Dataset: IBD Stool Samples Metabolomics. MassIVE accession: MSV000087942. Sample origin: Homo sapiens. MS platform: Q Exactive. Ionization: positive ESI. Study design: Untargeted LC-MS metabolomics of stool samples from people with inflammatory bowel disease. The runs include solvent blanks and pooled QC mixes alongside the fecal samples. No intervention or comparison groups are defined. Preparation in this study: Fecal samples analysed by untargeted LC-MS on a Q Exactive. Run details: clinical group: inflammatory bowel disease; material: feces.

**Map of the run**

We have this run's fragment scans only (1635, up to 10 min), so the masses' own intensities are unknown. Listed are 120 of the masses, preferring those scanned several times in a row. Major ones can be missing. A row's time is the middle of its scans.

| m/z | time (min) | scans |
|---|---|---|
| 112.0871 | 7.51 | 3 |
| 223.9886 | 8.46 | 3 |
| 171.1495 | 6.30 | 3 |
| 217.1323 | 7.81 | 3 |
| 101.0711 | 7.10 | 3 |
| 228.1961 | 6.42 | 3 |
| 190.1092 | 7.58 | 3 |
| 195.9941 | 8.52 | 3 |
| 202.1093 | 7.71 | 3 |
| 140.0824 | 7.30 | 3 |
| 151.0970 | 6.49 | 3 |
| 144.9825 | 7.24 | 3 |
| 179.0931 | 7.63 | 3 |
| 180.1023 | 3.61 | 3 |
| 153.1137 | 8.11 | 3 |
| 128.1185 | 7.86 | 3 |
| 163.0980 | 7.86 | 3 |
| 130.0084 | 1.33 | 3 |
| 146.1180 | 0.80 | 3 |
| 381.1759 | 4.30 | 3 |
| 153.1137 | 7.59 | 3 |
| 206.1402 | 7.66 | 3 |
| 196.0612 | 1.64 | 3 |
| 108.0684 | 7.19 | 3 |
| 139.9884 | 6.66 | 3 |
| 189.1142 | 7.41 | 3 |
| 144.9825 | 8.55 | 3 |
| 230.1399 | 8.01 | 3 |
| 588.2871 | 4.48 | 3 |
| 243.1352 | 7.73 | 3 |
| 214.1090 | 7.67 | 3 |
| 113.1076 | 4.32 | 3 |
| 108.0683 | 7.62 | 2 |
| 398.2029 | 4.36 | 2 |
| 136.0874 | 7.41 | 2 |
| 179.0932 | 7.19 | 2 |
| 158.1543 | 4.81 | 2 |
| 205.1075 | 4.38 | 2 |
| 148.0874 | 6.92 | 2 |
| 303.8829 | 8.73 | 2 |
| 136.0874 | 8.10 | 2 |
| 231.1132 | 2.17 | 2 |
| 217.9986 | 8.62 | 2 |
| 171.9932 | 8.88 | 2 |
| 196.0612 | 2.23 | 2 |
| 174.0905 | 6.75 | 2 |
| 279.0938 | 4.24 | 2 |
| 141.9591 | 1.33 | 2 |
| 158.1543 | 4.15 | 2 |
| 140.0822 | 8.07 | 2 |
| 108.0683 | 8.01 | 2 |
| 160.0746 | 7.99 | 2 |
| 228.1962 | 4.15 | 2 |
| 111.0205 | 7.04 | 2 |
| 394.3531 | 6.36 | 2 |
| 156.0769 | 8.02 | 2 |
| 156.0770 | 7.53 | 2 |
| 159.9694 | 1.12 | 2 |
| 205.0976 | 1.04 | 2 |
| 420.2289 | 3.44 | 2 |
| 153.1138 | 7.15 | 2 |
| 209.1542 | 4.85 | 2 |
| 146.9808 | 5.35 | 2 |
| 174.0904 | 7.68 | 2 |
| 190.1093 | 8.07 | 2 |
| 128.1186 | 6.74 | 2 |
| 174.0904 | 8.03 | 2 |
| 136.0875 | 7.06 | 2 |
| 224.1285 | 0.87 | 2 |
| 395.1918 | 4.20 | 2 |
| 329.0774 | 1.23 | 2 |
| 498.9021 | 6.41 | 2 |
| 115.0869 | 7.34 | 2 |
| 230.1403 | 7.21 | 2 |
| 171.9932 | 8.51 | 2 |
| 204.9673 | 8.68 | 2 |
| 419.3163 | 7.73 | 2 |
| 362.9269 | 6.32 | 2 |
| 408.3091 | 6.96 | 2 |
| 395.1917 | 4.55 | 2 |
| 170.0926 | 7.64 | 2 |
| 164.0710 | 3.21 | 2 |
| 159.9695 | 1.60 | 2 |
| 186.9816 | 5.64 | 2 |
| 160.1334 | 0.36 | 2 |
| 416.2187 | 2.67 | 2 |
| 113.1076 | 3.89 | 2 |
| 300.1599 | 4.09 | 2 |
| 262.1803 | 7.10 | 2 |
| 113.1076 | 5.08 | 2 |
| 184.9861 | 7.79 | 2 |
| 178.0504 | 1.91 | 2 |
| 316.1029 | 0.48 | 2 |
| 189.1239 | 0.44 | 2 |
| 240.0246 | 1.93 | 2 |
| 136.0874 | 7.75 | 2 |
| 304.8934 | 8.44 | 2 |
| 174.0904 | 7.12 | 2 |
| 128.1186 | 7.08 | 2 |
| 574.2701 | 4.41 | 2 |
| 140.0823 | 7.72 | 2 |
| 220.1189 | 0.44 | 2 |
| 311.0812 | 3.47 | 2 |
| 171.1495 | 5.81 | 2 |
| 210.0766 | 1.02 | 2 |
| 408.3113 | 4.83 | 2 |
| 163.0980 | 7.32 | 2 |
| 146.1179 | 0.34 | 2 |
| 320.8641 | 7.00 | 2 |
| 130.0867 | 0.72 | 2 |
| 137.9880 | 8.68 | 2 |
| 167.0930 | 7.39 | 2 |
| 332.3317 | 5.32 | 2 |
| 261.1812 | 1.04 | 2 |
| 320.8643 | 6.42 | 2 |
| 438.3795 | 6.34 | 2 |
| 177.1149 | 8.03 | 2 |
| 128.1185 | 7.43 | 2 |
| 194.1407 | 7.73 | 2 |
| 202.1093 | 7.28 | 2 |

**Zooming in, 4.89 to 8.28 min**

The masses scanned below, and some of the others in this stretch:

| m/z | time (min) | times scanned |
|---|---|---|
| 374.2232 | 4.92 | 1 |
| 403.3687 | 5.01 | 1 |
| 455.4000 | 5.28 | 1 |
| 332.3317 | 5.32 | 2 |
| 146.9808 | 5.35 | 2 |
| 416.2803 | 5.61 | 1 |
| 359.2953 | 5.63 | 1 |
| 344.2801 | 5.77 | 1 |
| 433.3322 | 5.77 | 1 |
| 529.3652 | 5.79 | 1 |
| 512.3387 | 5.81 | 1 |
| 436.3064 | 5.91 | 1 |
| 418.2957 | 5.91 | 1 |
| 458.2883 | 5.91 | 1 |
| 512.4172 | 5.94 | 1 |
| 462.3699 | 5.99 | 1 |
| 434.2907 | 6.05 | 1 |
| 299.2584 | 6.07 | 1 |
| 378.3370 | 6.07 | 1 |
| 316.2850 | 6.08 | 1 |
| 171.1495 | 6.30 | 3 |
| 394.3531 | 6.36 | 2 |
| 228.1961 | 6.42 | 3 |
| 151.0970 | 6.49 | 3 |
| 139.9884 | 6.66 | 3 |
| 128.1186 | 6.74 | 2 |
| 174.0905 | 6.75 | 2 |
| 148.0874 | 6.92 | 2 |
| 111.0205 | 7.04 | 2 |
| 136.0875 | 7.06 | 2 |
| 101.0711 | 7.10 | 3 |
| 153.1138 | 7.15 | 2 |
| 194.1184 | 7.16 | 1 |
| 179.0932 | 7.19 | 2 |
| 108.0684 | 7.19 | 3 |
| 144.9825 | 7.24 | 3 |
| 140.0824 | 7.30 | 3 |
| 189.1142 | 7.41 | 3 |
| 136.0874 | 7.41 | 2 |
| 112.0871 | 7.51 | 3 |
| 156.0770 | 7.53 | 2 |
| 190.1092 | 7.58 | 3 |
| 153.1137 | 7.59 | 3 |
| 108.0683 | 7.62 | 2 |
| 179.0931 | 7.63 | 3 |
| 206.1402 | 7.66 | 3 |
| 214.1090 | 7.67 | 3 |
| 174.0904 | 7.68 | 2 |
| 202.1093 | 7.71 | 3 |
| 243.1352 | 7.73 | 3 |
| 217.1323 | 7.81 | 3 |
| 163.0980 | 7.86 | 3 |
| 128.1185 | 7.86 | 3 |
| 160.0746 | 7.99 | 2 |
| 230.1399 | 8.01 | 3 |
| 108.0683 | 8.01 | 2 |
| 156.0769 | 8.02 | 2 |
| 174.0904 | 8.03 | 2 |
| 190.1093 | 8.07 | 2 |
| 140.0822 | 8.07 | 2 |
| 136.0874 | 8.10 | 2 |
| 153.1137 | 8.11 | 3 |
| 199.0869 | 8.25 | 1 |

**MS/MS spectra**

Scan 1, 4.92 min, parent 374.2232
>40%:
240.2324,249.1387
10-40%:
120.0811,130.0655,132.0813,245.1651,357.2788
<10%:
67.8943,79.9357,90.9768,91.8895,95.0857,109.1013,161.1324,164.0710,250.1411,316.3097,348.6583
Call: Likely formula C24H27N3O ([M+H]+, ion C24H28N3O+). This scan alone may not settle the call.
Peaks: 95.0857: C7H11+; 109.1013: C8H13+; 120.0811: C8H10N+; 130.0655: C9H8N+; 132.0813: C9H10N+; 161.1324: C12H17+; 245.1651: C15H21N2O+; 249.1387: C17H17N2+

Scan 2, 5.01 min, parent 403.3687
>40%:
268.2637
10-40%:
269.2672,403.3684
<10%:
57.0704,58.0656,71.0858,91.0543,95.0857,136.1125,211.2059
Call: [M]+ of C26H47N2O; a weak lead is miramistin ion, CCCCCCCCCCCCCC(=O)NCCC[N+](C)(C)Cc1ccccc1 or something close to it. Likely class: Benzene and substituted derivatives.
Peaks: 268.2637: C17H34NO+; 403.3684: precursor

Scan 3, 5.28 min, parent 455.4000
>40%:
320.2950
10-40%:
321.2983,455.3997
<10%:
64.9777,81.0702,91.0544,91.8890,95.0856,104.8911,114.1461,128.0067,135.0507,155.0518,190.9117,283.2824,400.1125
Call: Small ions: 95.0856 C7H11+. Tentative formulas, best first: C30H51N2O+, score 0.39. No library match.

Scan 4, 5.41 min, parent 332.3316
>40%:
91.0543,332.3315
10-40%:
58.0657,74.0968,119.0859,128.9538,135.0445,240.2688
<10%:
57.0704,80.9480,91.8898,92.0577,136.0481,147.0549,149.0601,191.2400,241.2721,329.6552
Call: Ion formula C23H42N+; adduct and structure open. Likely class: Benzene and substituted derivatives.
Peaks: 57.0704: C4H9+; 58.0657: C3H8N+; 74.0968: C4H12N+; 91.0543: C7H7+; 119.0859: C9H11+; 240.2688: C16H34N+ (loss of C7H8); 332.3315: precursor

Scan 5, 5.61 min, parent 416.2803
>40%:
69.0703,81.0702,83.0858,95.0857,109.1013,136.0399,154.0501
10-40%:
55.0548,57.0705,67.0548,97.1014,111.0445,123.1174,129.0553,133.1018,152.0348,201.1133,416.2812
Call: Ion formula C25H38NO4+; adduct and structure open. Likely class: Benzene and substituted derivatives.
Peaks: 55.0548: C4H7+; 57.0705: C4H9+; 67.0548: C5H7+; 69.0703: C5H9+; 81.0702: C6H9+; 83.0858: C6H11+; 95.0857: C7H11+; 97.1014: C7H13+; 109.1013: C8H13+; 111.0445: C6H7O2+; 123.1174: C9H15+; 129.0553: C6H9O3+; 133.1018: C10H13+; 136.0399: C7H6NO2+; 152.0348: C7H6NO3+; 154.0501: C7H8NO3+; 201.1133: C10H17O4+; 416.2812: precursor

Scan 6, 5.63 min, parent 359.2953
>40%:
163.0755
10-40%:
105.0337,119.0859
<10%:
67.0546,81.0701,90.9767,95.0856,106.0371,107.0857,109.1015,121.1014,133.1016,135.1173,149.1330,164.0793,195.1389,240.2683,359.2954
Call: Ion formula C24H39O2+; adduct and structure open.
Peaks: 81.0701: C6H9+; 95.0856: C7H11+; 105.0337: C7H5O+; 109.1015: C8H13+; 119.0859: C9H11+; 121.1014: C9H13+; 135.1173: C10H15+; 149.1330: C11H17+; 163.0755: C10H11O2+; 359.2954: precursor
Structure candidates for C24H38O2 [M+H]+, most likely first: 1-Phenyloctadecane-1,3-dione, CCCCCCCCCCCCCCCC(=O)CC(=O)c1ccccc1: 0.45; [(E)-heptadec-1-enyl] benzoate, CCCCCCCCCCCCCCCC=COC(=O)c1ccccc1: 0.04; none of these: 0.51

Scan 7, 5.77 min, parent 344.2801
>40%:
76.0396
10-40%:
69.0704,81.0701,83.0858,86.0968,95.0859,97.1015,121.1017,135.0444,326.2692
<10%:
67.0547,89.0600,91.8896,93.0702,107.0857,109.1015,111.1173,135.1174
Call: Ion formula C19H38NO4+; adduct and structure open. Likely class: Carboxylic acids and derivatives.
Peaks: 67.0547: C5H7+; 69.0704: C5H9+; 76.0396: C2H6NO2+; 81.0701: C6H9+; 83.0858: C6H11+; 86.0968: C5H12N+; 93.0702: C7H9+; 95.0859: C7H11+; 97.1015: C7H13+; 107.0857: C8H11+; 109.1015: C8H13+; 111.1173: C8H15+; 121.1017: C9H13+; 135.0444: C8H7O2+; 135.1174: C10H15+; 326.2692: C19H36NO3+ (loss of H2O)

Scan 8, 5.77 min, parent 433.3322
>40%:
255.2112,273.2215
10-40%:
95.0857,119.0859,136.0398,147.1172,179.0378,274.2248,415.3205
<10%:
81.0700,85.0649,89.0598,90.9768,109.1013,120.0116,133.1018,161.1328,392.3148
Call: Ion formula C27H45O4+; adduct and structure open.
Peaks: 81.0700: C6H9+; 85.0649: C5H9O+; 95.0857: C7H11+; 109.1013: C8H13+; 119.0859: C9H11+; 133.1018: C10H13+; 147.1172: C11H15+; 161.1328: C12H17+; 255.2112: C19H27+; 273.2215: C19H29O+; 415.3205: C27H43O3+ (loss of H2O)

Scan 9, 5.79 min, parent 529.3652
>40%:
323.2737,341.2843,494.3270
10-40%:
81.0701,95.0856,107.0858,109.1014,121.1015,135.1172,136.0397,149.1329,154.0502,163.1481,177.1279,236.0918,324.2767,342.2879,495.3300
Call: Likely formula C31H45NO5 ([M+NH4]+, ion C31H49N2O5+). Likely class: Steroids and steroid derivatives.
Peaks: 81.0701: C6H9+; 95.0856: C7H11+; 107.0858: C8H11+; 109.1014: C8H13+; 121.1015: C9H13+; 135.1172: C10H15+; 136.0397: C7H6NO2+; 149.1329: C11H17+; 154.0502: C7H8NO3+; 163.1481: C12H19+; 177.1279: C12H17O+; 236.0918: C12H14NO4+; 323.2737: C24H35+; 341.2843: C24H37O+; 494.3270: C31H44NO4+ (loss of H2O + NH3)
Structure candidates for C31H45NO5 [M+NH4]+, most likely first: CC(CCC(=O)Nc1ccc(O)c(C(=O)O)c1)C1CCC2C3CCC4CC(O)CCC4(C)C3CCC12C (in silico): 0.15; CC(CCC(=O)Nc1ccc(O)c(C(=O)O)c1)C1CCC2C3C(O)CC4CCCCC4(C)C3CCC12C: 0.06; none of these: 0.79

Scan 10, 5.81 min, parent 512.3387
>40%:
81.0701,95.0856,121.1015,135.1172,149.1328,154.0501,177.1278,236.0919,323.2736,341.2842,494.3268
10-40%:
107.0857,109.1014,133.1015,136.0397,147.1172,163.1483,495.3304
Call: Elutes with scan 9, and together they fit one molecule, C31H45NO5, as [M+NH4]+ there and [M+H]+ here. So this ion is probably C31H46NO5+.
Peaks: 81.0701: C6H9+; 95.0856: C7H11+; 107.0857: C8H11+; 109.1014: C8H13+; 121.1015: C9H13+; 133.1015: C10H13+; 135.1172: C10H15+; 136.0397: C7H6NO2+; 147.1172: C11H15+; 149.1328: C11H17+; 154.0501: C7H8NO3+; 163.1483: C12H19+; 177.1278: C12H17O+; 236.0919: C12H14NO4+; 323.2736: C24H35+; 341.2842: C24H37O+; 494.3268: C31H44NO4+ (loss of H2O)

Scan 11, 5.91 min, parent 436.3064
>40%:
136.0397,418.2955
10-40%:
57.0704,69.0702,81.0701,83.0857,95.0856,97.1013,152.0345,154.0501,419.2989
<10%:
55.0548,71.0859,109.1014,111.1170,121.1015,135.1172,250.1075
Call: Ion formula C25H42NO5+; adduct and structure open. Likely class: Benzene and substituted derivatives.
Peaks: 55.0548: C4H7+; 57.0704: C4H9+; 69.0702: C5H9+; 71.0859: C5H11+; 81.0701: C6H9+; 83.0857: C6H11+; 95.0856: C7H11+; 97.1013: C7H13+; 109.1014: C8H13+; 111.1170: C8H15+; 121.1015: C9H13+; 135.1172: C10H15+; 136.0397: C7H6NO2+; 152.0345: C7H6NO3+; 154.0501: C7H8NO3+; 250.1075: C13H16NO4+; 418.2955: C25H40NO4+ (loss of H2O)

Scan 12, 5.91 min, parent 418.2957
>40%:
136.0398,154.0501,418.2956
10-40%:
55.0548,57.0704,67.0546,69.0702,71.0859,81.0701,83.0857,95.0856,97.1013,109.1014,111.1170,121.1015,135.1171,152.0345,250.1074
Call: Ion formula C25H40NO4+; adduct and structure open. Likely class: Benzene and substituted derivatives.
Peaks: 55.0548: C4H7+; 57.0704: C4H9+; 67.0546: C5H7+; 69.0702: C5H9+; 71.0859: C5H11+; 81.0701: C6H9+; 83.0857: C6H11+; 95.0856: C7H11+; 97.1013: C7H13+; 109.1014: C8H13+; 111.1170: C8H15+; 121.1015: C9H13+; 135.1171: C10H15+; 136.0398: C7H6NO2+; 152.0345: C7H6NO3+; 154.0501: C7H8NO3+; 250.1074: C13H16NO4+; 418.2956: precursor

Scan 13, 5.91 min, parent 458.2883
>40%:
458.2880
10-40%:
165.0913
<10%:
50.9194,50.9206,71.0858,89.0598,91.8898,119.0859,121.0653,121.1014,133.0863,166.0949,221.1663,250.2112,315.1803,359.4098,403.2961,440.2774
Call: Likely formula C25H41NO5 ([M+Na]+, ion C25H41NNaO5+). Likely class: Benzene and substituted derivatives. Another ion of the same compound would help confirm this.
Peaks: 71.0858: C5H11+; 119.0859: C9H11+; 121.0653: C8H9O+; 165.0913: C10H13O2+; 315.1803: C17H26NNaO3+•; 440.2774: C25H39NNaO4+ (loss of H2O); 458.2880: precursor

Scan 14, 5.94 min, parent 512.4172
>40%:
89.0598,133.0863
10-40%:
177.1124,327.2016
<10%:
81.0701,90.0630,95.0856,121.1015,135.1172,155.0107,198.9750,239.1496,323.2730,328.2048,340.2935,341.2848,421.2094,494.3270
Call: Likely formula C26H54O8 ([M+NH4]+, ion C26H58NO8+). Likely class: Organooxygen compounds.
Peaks: 81.0701: C6H9+; 89.0598: C4H9O2+; 95.0856: C7H11+; 121.1015: C9H13+; 133.0863: C6H13O3+; 177.1124: C8H17O4+; 327.2016: C14H31O8+

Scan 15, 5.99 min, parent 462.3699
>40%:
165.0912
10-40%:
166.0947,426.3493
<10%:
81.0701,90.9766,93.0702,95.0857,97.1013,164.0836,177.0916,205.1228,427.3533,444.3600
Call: Precursor loses 2 H2O to 426.3493. Tentative formulas, best first: C27H48N3O3+, score 0.88; C25H53NO4P+, score 0.11. If right, neutral C27H47N3O3, [M+H]+. Assuming C27H48N3O3+: assigned ions: 444.3600 C27H46N3O2+, 426.3493 C27H44N3O+, 205.1228 C13H17O2+, 177.0916 C11H13O2+, 165.0912 C10H13O2+, 95.0857 C7H11+, 81.0701 C6H9+. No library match.

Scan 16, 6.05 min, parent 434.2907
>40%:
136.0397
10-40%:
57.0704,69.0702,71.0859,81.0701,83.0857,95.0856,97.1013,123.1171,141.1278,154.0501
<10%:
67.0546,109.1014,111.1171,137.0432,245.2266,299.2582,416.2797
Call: Ion formula C25H40NO5+; adduct and structure open. Likely class: Benzene and substituted derivatives.
Peaks: 57.0704: C4H9+; 67.0546: C5H7+; 69.0702: C5H9+; 71.0859: C5H11+; 81.0701: C6H9+; 83.0857: C6H11+; 95.0856: C7H11+; 97.1013: C7H13+; 109.1014: C8H13+; 111.1171: C8H15+; 123.1171: C9H15+; 136.0397: C7H6NO2+; 141.1278: C9H17O+; 154.0501: C7H8NO3+; 245.2266: C18H29+; 299.2582: C18H35O3+; 416.2797: C25H38NO4+ (loss of H2O)

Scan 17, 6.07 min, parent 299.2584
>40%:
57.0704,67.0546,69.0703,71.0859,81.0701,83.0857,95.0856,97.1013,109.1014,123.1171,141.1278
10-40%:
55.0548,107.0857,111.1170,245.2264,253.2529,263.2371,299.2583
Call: Ion formula C18H35O3+; adduct and structure open. Likely class: Fatty Acyls.
Peaks: 55.0548: C4H7+; 57.0704: C4H9+; 67.0546: C5H7+; 69.0703: C5H9+; 71.0859: C5H11+; 81.0701: C6H9+; 83.0857: C6H11+; 95.0856: C7H11+; 97.1013: C7H13+; 107.0857: C8H11+; 109.1014: C8H13+; 111.1170: C8H15+; 123.1171: C9H15+; 141.1278: C9H17O+; 245.2264: C18H29+ (loss of 3 H2O); 253.2529: C17H33O+ (loss of CH2O2); 263.2371: C18H31O+ (loss of 2 H2O); 299.2583: precursor

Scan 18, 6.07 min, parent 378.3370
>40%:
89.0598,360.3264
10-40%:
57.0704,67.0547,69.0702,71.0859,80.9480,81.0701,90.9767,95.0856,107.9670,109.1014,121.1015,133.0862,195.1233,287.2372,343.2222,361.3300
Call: Ion formula C24H44NO2+; adduct and structure open.
Peaks: 57.0704: C4H9+; 67.0547: C5H7+; 69.0702: C5H9+; 71.0859: C5H11+; 81.0701: C6H9+; 95.0856: C7H11+; 109.1014: C8H13+; 121.1015: C9H13+; 360.3264: C24H42NO+ (loss of H2O)

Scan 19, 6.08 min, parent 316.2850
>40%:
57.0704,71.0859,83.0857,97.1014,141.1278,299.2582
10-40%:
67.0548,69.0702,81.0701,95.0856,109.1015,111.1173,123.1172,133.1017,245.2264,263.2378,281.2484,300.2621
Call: Likely formula C18H34O3 ([M+NH4]+, ion C18H38NO3+). Likely class: Fatty Acyls.
Peaks: 57.0704: C4H9+; 67.0548: C5H7+; 69.0702: C5H9+; 71.0859: C5H11+; 81.0701: C6H9+; 83.0857: C6H11+; 95.0856: C7H11+; 97.1014: C7H13+; 109.1015: C8H13+; 111.1173: C8H15+; 123.1172: C9H15+; 133.1017: C10H13+; 141.1278: C9H17O+; 245.2264: C18H29+; 263.2378: C18H31O+ (loss of 2 H2O + NH3); 281.2484: C18H33O2+ (loss of H2O + NH3); 299.2582: C18H35O3+ (loss of NH3)

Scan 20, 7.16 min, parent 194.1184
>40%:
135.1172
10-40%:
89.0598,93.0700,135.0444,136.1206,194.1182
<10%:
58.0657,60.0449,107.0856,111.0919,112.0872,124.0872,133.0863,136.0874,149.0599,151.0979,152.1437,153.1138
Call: Ion formula probably C11H16NO2+. This spectrum alone may not be enough to confirm it.
Peaks: 58.0657: C3H8N+; 60.0449: C2H6NO+; 93.0700: C7H9+; 107.0856: C8H11+ (loss of C3H5NO2); 135.0444: C8H7O2+ (loss of C3H9N); 135.1172: C10H15+ (loss of CHNO2); 194.1182: precursor

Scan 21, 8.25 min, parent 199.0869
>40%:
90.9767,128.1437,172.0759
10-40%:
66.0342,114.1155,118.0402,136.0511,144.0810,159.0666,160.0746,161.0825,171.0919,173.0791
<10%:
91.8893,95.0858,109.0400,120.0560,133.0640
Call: Precursor loses HCN to 172.0759, CO to 171.0919. Small ions: 171.0919 C11H11N2+, 144.0810 C10H10N+, 95.0858 C7H11+, 66.0342 C4H4N+. No confident formula. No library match.

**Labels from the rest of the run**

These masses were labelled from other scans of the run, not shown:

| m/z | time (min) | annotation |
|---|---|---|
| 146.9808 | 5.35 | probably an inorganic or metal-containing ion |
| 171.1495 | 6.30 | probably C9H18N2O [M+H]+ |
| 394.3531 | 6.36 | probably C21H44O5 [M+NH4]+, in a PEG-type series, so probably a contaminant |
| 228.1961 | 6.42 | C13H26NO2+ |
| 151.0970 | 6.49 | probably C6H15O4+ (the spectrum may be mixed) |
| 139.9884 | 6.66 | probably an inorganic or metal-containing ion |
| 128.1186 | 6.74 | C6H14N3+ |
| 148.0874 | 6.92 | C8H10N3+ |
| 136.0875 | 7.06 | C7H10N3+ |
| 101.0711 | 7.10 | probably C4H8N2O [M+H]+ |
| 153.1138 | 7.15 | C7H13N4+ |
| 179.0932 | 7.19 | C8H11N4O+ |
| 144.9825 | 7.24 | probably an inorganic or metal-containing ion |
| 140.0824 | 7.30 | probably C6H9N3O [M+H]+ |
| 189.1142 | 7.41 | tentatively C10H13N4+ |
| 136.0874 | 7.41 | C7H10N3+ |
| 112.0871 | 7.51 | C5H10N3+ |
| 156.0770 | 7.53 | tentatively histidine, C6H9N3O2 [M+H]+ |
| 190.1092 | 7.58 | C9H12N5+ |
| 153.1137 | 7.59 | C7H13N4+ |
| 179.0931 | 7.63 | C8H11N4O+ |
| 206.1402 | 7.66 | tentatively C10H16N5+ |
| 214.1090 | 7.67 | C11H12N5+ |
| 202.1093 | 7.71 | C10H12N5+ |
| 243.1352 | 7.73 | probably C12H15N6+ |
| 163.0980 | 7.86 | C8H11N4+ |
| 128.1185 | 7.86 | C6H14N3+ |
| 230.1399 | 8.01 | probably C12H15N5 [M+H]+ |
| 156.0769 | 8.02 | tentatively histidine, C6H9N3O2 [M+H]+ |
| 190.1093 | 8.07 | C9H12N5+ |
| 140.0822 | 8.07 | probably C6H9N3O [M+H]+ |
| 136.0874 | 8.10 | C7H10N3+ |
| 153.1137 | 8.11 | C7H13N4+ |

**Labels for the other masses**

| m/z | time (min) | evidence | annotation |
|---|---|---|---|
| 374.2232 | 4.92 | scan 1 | probably C24H27N3O [M+H]+ |
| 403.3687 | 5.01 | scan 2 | tentatively miramistin ion or an isomer, C26H47N2O [M]+, usually a lab contaminant |
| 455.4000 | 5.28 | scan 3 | unknown |
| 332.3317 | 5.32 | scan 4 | C23H42N+ |
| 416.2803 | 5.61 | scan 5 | C25H38NO4+ |
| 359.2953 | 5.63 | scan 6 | C24H39O2+ |
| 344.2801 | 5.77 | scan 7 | C19H38NO4+ |
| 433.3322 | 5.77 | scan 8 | C27H45O4+ |
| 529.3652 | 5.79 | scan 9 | probably C31H45NO5 [M+NH4]+ |
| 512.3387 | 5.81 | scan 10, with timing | probably [M+H]+ of the molecule that gives 529.3652 (C31H45NO5) |
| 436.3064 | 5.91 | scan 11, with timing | probably [M+H]+ of the molecule that gives 458.2883 (C25H41NO5) |
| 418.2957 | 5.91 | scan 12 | C25H40NO4+ |
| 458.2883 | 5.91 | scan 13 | probably C25H41NO5 [M+Na]+ |
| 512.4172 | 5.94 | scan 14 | probably C26H54O8 [M+NH4]+, in a PEG-type series, so probably a contaminant |
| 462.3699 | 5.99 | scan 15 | unknown |
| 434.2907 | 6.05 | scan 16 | C25H40NO5+ |
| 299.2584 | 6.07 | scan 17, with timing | probably [M+H]+ of the molecule that gives 316.2850 (C18H34O3) |
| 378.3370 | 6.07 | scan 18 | C24H44NO2+ |
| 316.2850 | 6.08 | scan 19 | probably C18H34O3 [M+NH4]+ |
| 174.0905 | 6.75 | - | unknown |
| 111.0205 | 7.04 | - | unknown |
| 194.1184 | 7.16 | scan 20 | tentatively C11H16NO2+ |
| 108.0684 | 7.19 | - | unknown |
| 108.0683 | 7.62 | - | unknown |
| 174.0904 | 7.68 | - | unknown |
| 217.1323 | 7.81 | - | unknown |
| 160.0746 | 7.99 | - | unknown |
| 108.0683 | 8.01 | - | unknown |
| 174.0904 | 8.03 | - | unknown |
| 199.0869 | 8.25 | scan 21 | unknown |

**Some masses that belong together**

- At 5.79 min, 2 masses probably come from one molecule, C31H45NO5: 529.3652 [M+NH4]+ and 512.3387 [M+H]+.
- At 5.91 min, 2 masses probably come from one molecule, C25H41NO5: 458.2883 [M+Na]+ and 436.3064 [M+H]+.
- At 6.08 min, 2 masses probably come from one molecule, C18H34O3: 316.2850 [M+NH4]+ and 299.2584 [M+H]+.